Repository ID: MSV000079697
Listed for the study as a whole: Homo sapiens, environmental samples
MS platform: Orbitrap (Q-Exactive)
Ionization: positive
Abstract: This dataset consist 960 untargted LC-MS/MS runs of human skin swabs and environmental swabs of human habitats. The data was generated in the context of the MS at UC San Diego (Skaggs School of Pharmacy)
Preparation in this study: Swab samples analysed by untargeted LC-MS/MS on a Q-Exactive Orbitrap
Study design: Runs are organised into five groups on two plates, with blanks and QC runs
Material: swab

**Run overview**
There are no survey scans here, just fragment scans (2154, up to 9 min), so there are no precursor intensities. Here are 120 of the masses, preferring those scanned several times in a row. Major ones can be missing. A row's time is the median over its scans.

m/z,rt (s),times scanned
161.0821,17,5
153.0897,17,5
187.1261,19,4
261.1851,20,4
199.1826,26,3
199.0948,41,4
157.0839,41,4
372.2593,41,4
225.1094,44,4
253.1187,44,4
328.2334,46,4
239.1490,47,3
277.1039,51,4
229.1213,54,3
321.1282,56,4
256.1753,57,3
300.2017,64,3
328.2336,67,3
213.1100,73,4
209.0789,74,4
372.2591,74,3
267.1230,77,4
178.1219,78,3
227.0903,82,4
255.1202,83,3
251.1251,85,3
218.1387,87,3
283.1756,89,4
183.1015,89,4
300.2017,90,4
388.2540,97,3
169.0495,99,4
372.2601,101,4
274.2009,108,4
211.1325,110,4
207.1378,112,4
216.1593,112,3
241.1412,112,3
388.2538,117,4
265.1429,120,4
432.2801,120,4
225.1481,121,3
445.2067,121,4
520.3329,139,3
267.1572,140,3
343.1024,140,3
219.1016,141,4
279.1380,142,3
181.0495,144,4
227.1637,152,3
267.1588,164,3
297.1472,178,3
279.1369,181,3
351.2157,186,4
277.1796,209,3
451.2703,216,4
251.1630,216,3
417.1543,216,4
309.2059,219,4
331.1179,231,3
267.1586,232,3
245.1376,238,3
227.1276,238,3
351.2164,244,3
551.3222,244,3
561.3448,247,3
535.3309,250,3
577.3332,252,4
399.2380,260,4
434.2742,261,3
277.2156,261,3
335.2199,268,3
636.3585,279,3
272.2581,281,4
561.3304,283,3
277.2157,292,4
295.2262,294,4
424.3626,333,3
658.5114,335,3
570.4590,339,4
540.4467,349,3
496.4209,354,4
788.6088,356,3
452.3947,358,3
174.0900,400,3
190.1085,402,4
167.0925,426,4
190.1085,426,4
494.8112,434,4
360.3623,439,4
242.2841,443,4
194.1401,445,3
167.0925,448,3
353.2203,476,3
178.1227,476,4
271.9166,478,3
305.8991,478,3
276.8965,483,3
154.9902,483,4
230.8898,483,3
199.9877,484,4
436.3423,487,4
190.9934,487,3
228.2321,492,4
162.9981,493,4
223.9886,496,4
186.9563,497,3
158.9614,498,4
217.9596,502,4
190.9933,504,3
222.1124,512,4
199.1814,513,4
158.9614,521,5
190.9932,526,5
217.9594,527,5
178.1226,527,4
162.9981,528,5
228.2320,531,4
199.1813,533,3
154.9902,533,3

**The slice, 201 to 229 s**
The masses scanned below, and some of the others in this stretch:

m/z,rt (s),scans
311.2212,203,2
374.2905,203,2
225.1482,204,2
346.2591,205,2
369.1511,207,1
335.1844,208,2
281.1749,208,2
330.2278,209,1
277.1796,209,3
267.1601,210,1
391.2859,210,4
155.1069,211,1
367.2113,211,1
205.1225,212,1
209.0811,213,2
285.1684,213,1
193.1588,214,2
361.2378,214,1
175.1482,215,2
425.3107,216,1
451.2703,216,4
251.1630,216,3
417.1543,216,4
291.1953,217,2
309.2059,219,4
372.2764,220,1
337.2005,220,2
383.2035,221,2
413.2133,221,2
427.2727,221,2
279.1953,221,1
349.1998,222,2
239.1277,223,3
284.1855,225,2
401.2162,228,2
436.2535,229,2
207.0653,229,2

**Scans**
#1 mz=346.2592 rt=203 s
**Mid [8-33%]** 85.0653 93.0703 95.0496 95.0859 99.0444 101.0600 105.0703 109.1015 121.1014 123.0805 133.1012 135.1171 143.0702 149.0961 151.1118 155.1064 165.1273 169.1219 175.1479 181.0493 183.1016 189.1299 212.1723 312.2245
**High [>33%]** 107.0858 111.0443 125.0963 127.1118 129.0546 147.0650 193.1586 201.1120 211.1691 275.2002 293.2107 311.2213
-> Ion C18H36NO5+, likely [M+NH4]+ of C18H32O5; structure open. This scan alone may not settle the call. Confidence 0.92.
Peak assignments: 311.2213 = C18H31O4+ (loss of H2O + NH3); 293.2107 = C18H29O3+ (loss of 2 H2O + NH3); 275.2002 = C18H27O2+; 211.1691 = C13H23O2+; 201.1120 = C10H17O4+; 183.1016 = C10H15O3+; 175.1479 = C13H19+; 169.1219 = C10H17O2+; 165.1273 = C11H17O+; 155.1064 = C9H15O2+; 151.1118 = C10H15O+; 149.0961 = C10H13O+; 147.0650 = C6H11O4+; 143.0702 = C7H11O3+; 135.1171 = C10H15+; 133.1012 = C10H13+; 129.0546 = C6H9O3+; 127.1118 = C8H15O+; 111.0443 = C6H7O2+; 109.1015 = C8H13+; 107.0858 = C8H11+; 105.0703 = C8H9+; 101.0600 = C5H9O2+; 99.0444 = C5H7O2+; 95.0859 = C7H11+; 95.0496 = C6H7O+; 93.0703 = C7H9+; 85.0653 = C5H9O+

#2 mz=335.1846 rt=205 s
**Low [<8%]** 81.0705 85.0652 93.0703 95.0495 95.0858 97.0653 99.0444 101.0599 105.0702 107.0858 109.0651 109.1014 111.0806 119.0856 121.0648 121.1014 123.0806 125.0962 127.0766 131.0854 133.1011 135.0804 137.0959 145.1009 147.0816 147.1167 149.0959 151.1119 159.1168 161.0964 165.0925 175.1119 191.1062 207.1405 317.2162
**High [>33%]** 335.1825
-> Ion C17H28NaO5+, likely [M+Na]+ of C17H28O5; structure open. This scan alone may not settle the call. Confidence 0.74.
Peak assignments: 335.1825 = C17H28NaO5+ precursor; 191.1062 = C12H15O2+; 175.1119 = C12H15O+; 161.0964 = C11H13O+; 159.1168 = C12H15+; 151.1119 = C10H15O+; 149.0959 = C10H13O+; 147.1167 = C11H15+; 145.1009 = C11H13+; 137.0959 = C9H13O+; 133.1011 = C10H13+; 131.0854 = C10H11+; 121.0648 = C8H9O+; 119.0856 = C9H11+; 111.0806 = C7H11O+; 109.1014 = C8H13+; 109.0651 = C7H9O+; 107.0858 = C8H11+; 105.0702 = C8H9+; 101.0599 = C5H9O2+; 99.0444 = C5H7O2+; 97.0653 = C6H9O+; 95.0858 = C7H11+; 95.0495 = C6H7O+; 93.0703 = C7H9+; 85.0652 = C5H9O+; 81.0705 = C6H9+

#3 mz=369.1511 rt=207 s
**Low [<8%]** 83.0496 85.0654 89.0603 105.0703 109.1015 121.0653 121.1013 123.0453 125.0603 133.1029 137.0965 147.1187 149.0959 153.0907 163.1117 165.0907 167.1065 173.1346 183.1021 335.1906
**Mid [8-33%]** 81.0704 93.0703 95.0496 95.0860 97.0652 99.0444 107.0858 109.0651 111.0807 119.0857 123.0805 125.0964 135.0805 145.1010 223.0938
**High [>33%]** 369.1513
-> Ion C16H26NaO8+, likely [M+Na]+ of C16H26O8; structure open. This ion alone may not settle the call. Confidence 0.78.
Peak assignments: 369.1513 = C16H26NaO8+ precursor; 223.0938 = C10H16NaO4+; 183.1021 = C10H15O3+; 167.1065 = C10H15O2+; 165.0907 = C10H13O2+; 163.1117 = C11H15O+; 153.0907 = C9H13O2+; 149.0959 = C10H13O+; 145.1010 = C11H13+; 137.0965 = C9H13O+; 125.0603 = C7H9O2+; 121.0653 = C8H9O+; 119.0857 = C9H11+; 111.0807 = C7H11O+; 109.1015 = C8H13+; 109.0651 = C7H9O+; 107.0858 = C8H11+; 105.0703 = C8H9+; 99.0444 = C5H7O2+; 97.0652 = C6H9O+; 95.0860 = C7H11+; 95.0496 = C6H7O+; 93.0703 = C7H9+; 89.0603 = C4H9O2+; 85.0654 = C5H9O+; 83.0496 = C5H7O+; 81.0704 = C6H9+

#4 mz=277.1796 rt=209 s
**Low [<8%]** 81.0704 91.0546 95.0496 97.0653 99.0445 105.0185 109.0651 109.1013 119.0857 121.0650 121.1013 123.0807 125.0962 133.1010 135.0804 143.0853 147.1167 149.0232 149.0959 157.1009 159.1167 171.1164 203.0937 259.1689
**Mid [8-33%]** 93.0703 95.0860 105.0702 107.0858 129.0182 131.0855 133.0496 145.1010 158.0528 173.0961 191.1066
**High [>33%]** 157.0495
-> Ion formula C17H25O3+; adduct and structure open. Some main peaks are unassigned, so the spectrum may be mixed.

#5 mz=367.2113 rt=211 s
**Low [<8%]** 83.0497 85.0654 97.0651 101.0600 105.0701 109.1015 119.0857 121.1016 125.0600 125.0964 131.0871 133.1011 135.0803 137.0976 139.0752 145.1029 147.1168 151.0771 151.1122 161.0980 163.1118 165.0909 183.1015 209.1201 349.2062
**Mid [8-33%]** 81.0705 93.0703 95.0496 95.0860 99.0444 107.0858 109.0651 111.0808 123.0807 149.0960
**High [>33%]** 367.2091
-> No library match. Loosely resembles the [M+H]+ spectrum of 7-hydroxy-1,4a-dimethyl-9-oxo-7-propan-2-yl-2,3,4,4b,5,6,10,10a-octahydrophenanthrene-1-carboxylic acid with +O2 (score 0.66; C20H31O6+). Formula candidates: C20H31O6+ 0.76. If C20H31O6+: assigned ions: 183.1015 C10H15O3+, 165.0909 C10H13O2+, 163.1118 C11H15O+, 151.1122 C10H15O+, 149.0960 C10H13O+, 147.1168 C11H15+, 139.0752 C8H11O2+, 133.1011 C10H13+, 125.0600 C7H9O2+, 119.0857 C9H11+, 111.0808 C7H11O+, 109.1015 C8H13+, 109.0651 C7H9O+, 107.0858 C8H11+, 105.0701 C8H9+, 101.0600 C5H9O2+, 99.0444 C5H7O2+, 97.0651 C6H9O+, 95.0860 C7H11+, 95.0496 C6H7O+, 93.0703 C7H9+, 85.0654 C5H9O+, 83.0497 C5H7O+, 81.0705 C6H9+.

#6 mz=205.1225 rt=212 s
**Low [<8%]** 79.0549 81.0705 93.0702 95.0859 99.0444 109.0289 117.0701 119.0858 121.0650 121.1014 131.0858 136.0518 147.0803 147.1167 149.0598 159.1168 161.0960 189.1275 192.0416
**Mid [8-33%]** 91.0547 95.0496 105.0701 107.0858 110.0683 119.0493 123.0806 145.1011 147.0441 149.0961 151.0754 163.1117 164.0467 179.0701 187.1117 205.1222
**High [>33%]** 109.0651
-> Ion formula C13H17O2+; adduct and structure open. Confidence 1.00.
Peak assignments: 205.1222 = C13H17O2+ precursor; 187.1117 = C13H15O+ (loss of H2O); 163.1117 = C11H15O+ (loss of C2H2O); 161.0960 = C11H13O+ (loss of C2H4O); 159.1168 = C12H15+ (loss of CH2O2); 151.0754 = C9H11O2+ (loss of C4H6); 149.0961 = C10H13O+ (loss of C3H4O); 149.0598 = C9H9O2+ (loss of C4H8); 147.1167 = C11H15+ (loss of C2H2O2); 147.0803 = C10H11O+ (loss of C3H6O); 147.0441 = C9H7O2+ (loss of C4H10); 145.1011 = C11H13+ (loss of C2H4O2); 131.0858 = C10H11+ (loss of C3H6O2); 121.0650 = C8H9O+ (loss of C5H8O); 119.0858 = C9H11+ (loss of C4H6O2); 119.0493 = C8H7O+ (loss of C5H10O); 109.0651 = C7H9O+ (loss of C6H8O); 107.0858 = C8H11+ (loss of C5H6O2); 105.0701 = C8H9+; 99.0444 = C5H7O2+; 95.0859 = C7H11+; 95.0496 = C6H7O+; 93.0702 = C7H9+; 91.0547 = C7H7+; 81.0705 = C6H9+

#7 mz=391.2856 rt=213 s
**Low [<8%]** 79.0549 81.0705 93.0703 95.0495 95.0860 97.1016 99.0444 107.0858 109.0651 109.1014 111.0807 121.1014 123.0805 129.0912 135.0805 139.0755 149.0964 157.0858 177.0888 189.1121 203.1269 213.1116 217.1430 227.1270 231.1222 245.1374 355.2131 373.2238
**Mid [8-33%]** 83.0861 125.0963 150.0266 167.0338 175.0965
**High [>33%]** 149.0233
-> Ion formula probably C24H39O4+. Confidence 0.86. Likely class: Benzene and substituted derivatives.
Peak assignments: 217.1430 = C11H21O4+; 189.1121 = C9H17O4+; 175.0965 = C8H15O4+; 167.0338 = C8H7O4+; 157.0858 = C8H13O3+; 149.0233 = C8H5O3+; 111.0807 = C7H11O+; 107.0858 = C8H11+; 97.1016 = C7H13+; 83.0861 = C6H11+

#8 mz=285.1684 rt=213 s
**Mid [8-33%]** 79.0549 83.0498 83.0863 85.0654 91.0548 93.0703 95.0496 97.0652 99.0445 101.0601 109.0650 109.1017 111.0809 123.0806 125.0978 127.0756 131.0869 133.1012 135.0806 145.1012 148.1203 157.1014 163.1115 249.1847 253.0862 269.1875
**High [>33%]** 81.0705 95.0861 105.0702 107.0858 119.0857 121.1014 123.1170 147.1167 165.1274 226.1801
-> Ion C15H25O5+, likely [M+H]+ of C15H24O5; structure open. Confidence 0.93.
Peak assignments: 165.1274 = C11H17O+; 163.1115 = C11H15O+; 157.1014 = C12H13+; 147.1167 = C11H15+; 145.1012 = C11H13+; 133.1012 = C10H13+; 127.0756 = C7H11O2+; 123.1170 = C9H15+; 119.0857 = C9H11+; 111.0809 = C7H11O+; 109.1017 = C8H13+; 109.0650 = C7H9O+; 107.0858 = C8H11+; 105.0702 = C8H9+; 101.0601 = C5H9O2+; 99.0445 = C5H7O2+; 97.0652 = C6H9O+; 95.0861 = C7H11+; 95.0496 = C6H7O+; 93.0703 = C7H9+; 91.0548 = C7H7+; 85.0654 = C5H9O+; 83.0863 = C6H11+; 83.0498 = C5H7O+; 81.0705 = C6H9+; 79.0549 = C6H7+

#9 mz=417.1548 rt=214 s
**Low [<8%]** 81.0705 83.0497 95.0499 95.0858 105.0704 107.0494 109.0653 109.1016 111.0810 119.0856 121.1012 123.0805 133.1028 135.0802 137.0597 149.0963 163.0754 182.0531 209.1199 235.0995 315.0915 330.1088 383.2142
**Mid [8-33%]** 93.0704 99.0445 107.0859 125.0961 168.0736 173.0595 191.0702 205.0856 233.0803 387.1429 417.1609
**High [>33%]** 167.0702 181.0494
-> Ion C22H25O8+, likely [M+H]+ of C22H24O8; structure open. Confidence 0.79.
Structure candidates, most likely first: COc1cc(C2OCC3C(c4cc(OC)c5c(c4)OCO5)OCC23)cc(OC)c1O as [M+H]+ (0.07); COc1cc(C2OCC3C(c4cc(OC)c(O)c(OC)c4)OCC23)cc(C=O)c1O as [M+H]+ (0.04); Ciwujiatone, COc1cc(C(=O)C2COC(c3cc(OC)c(O)c(OC)c3)C2CO)cc(OC)c1O as [M+H-H2O]+ (0.04); 1-Acetoxypinoresinol, COc1cc(C2OCC3(OC(C)=O)C(c4ccc(O)c(OC)c4)OCC23)ccc1O as [M+H]+ (0.04); other (0.81)
Peak assignments: 387.1429 = C21H23O7+ (loss of CH2O); 233.0803 = C13H13O4+; 205.0856 = C12H13O3+; 191.0702 = C11H11O3+; 181.0494 = C9H9O4+; 173.0595 = C11H9O2+; 167.0702 = C9H11O3+; 163.0754 = C10H11O2+; 149.0963 = C10H13O+; 137.0597 = C8H9O2+; 119.0856 = C9H11+; 111.0810 = C7H11O+; 109.1016 = C8H13+; 109.0653 = C7H9O+; 107.0859 = C8H11+; 107.0494 = C7H7O+; 105.0704 = C8H9+; 99.0445 = C5H7O2+; 95.0858 = C7H11+; 95.0499 = C6H7O+; 93.0704 = C7H9+; 83.0497 = C5H7O+; 81.0705 = C6H9+

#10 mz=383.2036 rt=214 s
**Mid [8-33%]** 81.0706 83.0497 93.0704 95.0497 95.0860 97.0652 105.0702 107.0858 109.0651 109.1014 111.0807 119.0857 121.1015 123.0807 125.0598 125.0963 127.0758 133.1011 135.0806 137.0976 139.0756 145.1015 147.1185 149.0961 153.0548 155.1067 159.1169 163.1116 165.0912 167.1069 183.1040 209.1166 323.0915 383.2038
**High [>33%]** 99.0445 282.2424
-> Ion formula probably C18H32NaO7+. This ion alone may not settle the call. Confidence 0.67.
Peak assignments: 383.2038 = C18H32NaO7+ precursor; 209.1166 = C12H17O3+; 167.1069 = C10H15O2+; 165.0912 = C10H13O2+; 163.1116 = C11H15O+; 159.1169 = C12H15+; 155.1067 = C9H15O2+; 153.0548 = C8H9O3+; 149.0961 = C10H13O+; 145.1015 = C11H13+; 139.0756 = C8H11O2+; 133.1011 = C10H13+; 127.0758 = C7H11O2+; 125.0598 = C7H9O2+; 119.0857 = C9H11+; 111.0807 = C7H11O+; 109.1014 = C8H13+; 109.0651 = C7H9O+; 107.0858 = C8H11+; 105.0702 = C8H9+; 99.0445 = C5H7O2+; 97.0652 = C6H9O+; 95.0860 = C7H11+; 95.0497 = C6H7O+; 93.0704 = C7H9+; 83.0497 = C5H7O+; 81.0706 = C6H9+

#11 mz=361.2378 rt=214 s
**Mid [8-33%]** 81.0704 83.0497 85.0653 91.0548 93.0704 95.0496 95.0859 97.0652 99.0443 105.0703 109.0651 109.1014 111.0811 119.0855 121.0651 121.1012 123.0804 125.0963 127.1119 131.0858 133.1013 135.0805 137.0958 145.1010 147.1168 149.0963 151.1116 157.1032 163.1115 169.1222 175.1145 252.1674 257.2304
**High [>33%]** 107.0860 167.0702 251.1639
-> Ion formula C22H33O4+; adduct and structure open. Confidence 0.99.
Peak assignments: 251.1639 = C15H23O3+; 169.1222 = C10H17O2+; 167.0702 = C9H11O3+; 163.1115 = C11H15O+; 151.1116 = C10H15O+; 149.0963 = C10H13O+; 147.1168 = C11H15+; 145.1010 = C11H13+; 137.0958 = C9H13O+; 133.1013 = C10H13+; 131.0858 = C10H11+; 127.1119 = C8H15O+; 121.0651 = C8H9O+; 119.0855 = C9H11+; 111.0811 = C7H11O+; 109.1014 = C8H13+; 109.0651 = C7H9O+; 107.0860 = C8H11+; 105.0703 = C8H9+; 99.0443 = C5H7O2+; 97.0652 = C6H9O+; 95.0859 = C7H11+; 95.0496 = C6H7O+; 93.0704 = C7H9+; 91.0548 = C7H7+; 85.0653 = C5H9O+; 83.0497 = C5H7O+; 81.0704 = C6H9+

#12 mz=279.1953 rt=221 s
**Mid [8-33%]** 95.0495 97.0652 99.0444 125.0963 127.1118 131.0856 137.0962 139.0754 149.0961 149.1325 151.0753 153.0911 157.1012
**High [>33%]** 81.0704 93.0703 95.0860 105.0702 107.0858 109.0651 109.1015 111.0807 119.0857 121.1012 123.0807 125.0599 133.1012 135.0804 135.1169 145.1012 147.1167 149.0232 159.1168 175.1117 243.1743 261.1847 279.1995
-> Ion formula C17H27O3+; adduct and structure open. Confidence 1.00.
Peak assignments: 261.1847 = C17H25O2+ (loss of H2O); 243.1743 = C17H23O+ (loss of 2 H2O); 175.1117 = C12H15O+; 159.1168 = C12H15+; 153.0911 = C9H13O2+; 151.0753 = C9H11O2+; 149.1325 = C11H17+; 149.0961 = C10H13O+; 147.1167 = C11H15+; 145.1012 = C11H13+; 139.0754 = C8H11O2+; 137.0962 = C9H13O+; 135.1169 = C10H15+; 133.1012 = C10H13+; 131.0856 = C10H11+; 127.1118 = C8H15O+; 125.0599 = C7H9O2+; 119.0857 = C9H11+; 111.0807 = C7H11O+; 109.1015 = C8H13+; 109.0651 = C7H9O+; 107.0858 = C8H11+; 105.0702 = C8H9+; 99.0444 = C5H7O2+; 97.0652 = C6H9O+; 95.0860 = C7H11+; 95.0495 = C6H7O+; 93.0703 = C7H9+; 81.0704 = C6H9+

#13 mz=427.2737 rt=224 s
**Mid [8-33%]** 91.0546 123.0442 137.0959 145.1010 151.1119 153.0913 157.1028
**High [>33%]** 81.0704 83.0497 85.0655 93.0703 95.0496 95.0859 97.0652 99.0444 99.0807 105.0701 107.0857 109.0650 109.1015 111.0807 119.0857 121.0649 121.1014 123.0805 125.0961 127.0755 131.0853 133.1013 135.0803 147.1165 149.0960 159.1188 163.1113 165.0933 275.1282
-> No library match. Formula candidates: C21H39N4O3S+ 0.17. Fragments with one fitting formula: 151.1119 C10H15O+, 147.1165 C11H15+, 145.1010 C11H13+, 133.1013 C10H13+, 131.0853 C10H11+, 127.0755 C7H11O2+, 123.0442 C7H7O2+, 121.0649 C8H9O+, 119.0857 C9H11+, 111.0807 C7H11O+, 109.1015 C8H13+, 109.0650 C7H9O+, 107.0857 C8H11+, 105.0701 C8H9+, 99.0807 C6H11O+, 99.0444 C5H7O2+, 97.0652 C6H9O+, 95.0859 C7H11+, 95.0496 C6H7O+, 93.0703 C7H9+, 91.0546 C7H7+, 85.0655 C5H9O+, 83.0497 C5H7O+, 81.0704 C6H9+.

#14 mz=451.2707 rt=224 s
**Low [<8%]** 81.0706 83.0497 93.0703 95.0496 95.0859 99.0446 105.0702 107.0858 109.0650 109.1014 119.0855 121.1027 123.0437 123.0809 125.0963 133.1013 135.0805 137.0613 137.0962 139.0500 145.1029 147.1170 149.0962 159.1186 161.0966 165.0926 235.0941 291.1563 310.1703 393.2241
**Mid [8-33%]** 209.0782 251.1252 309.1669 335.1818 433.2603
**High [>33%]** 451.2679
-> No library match. No formula scored well. Precursor loses H2O to 433.2603. Fragments with one fitting formula: 149.0962 C10H13O+, 147.1170 C11H15+, 139.0500 C6H7N2O2+, 137.0962 C9H13O+, 133.1013 C10H13+, 119.0855 C9H11+, 109.1014 C8H13+, 109.0650 C7H9O+, 107.0858 C8H11+, 105.0702 C8H9+, 99.0446 C5H7O2+, 95.0859 C7H11+, 95.0496 C6H7O+, 93.0703 C7H9+, 83.0497 C5H7O+, 81.0706 C6H9+.

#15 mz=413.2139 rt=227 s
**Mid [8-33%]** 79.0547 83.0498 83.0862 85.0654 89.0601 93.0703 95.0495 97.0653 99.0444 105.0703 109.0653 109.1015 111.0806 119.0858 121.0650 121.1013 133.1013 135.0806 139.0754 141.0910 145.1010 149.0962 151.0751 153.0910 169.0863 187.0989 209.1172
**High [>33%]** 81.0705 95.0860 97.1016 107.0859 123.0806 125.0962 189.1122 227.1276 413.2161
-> Ion formula probably C19H34NaO8+. This ion alone may not settle the call. Confidence 0.55.
Peak assignments: 413.2161 = C19H34NaO8+ precursor; 227.1276 = C12H19O4+; 209.1172 = C12H17O3+; 189.1122 = C9H17O4+; 169.0863 = C9H13O3+; 153.0910 = C9H13O2+; 151.0751 = C9H11O2+; 149.0962 = C10H13O+; 145.1010 = C11H13+; 141.0910 = C8H13O2+; 139.0754 = C8H11O2+; 133.1013 = C10H13+; 121.0650 = C8H9O+; 119.0858 = C9H11+; 111.0806 = C7H11O+; 109.1015 = C8H13+; 109.0653 = C7H9O+; 107.0859 = C8H11+; 105.0703 = C8H9+; 99.0444 = C5H7O2+; 97.1016 = C7H13+; 97.0653 = C6H9O+; 95.0860 = C7H11+; 95.0495 = C6H7O+; 93.0703 = C7H9+; 89.0601 = C4H9O2+; 85.0654 = C5H9O+; 83.0862 = C6H11+; 83.0498 = C5H7O+; 81.0705 = C6H9+; 79.0547 = C6H7+

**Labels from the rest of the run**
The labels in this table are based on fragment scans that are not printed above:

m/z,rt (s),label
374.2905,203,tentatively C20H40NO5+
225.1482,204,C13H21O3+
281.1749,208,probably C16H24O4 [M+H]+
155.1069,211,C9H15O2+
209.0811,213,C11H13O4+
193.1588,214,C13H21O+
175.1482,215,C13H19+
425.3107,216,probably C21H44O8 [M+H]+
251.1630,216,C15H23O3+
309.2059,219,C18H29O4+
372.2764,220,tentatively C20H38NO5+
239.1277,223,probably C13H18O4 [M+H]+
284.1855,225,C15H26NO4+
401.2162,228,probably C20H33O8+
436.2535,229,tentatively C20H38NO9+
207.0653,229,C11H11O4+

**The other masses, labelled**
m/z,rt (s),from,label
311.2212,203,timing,probably [M+H-H2O]+ of the molecule that gives 346.2591 (C18H32O5)
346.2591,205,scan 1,probably C18H32O5 [M+NH4]+
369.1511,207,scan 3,probably C16H26O8 [M+Na]+
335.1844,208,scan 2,probably C17H28O5 [M+Na]+
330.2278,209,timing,probably [M+NH4]+ of the molecule that gives 335.1844 (C17H28O5)
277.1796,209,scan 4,probably C17H25O3+ (the spectrum may be mixed)
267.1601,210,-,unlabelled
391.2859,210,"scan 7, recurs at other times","tentatively C24H39O4+ (perhaps background, or a peak's tail)"
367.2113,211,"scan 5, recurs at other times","unlabelled (perhaps background, or a peak's tail)"
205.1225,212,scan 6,C13H17O2+
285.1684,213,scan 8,probably C15H24O5 [M+H]+
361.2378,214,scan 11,C22H33O4+
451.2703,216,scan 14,unlabelled
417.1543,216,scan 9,probably C22H24O8 [M+H]+
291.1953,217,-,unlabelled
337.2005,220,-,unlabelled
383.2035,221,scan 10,tentatively C18H32NaO7+
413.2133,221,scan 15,tentatively C19H34NaO8+
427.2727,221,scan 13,unlabelled
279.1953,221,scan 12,C17H27O3+
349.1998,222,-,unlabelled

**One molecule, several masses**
- At 205 s, 2 masses probably come from one molecule, C18H32O5: 346.2591 [M+NH4]+ and 311.2212 [M+H-H2O]+.
- At 208 s, 2 masses probably come from one molecule, C17H28O5: 335.1844 [M+Na]+ and 330.2278 [M+NH4]+.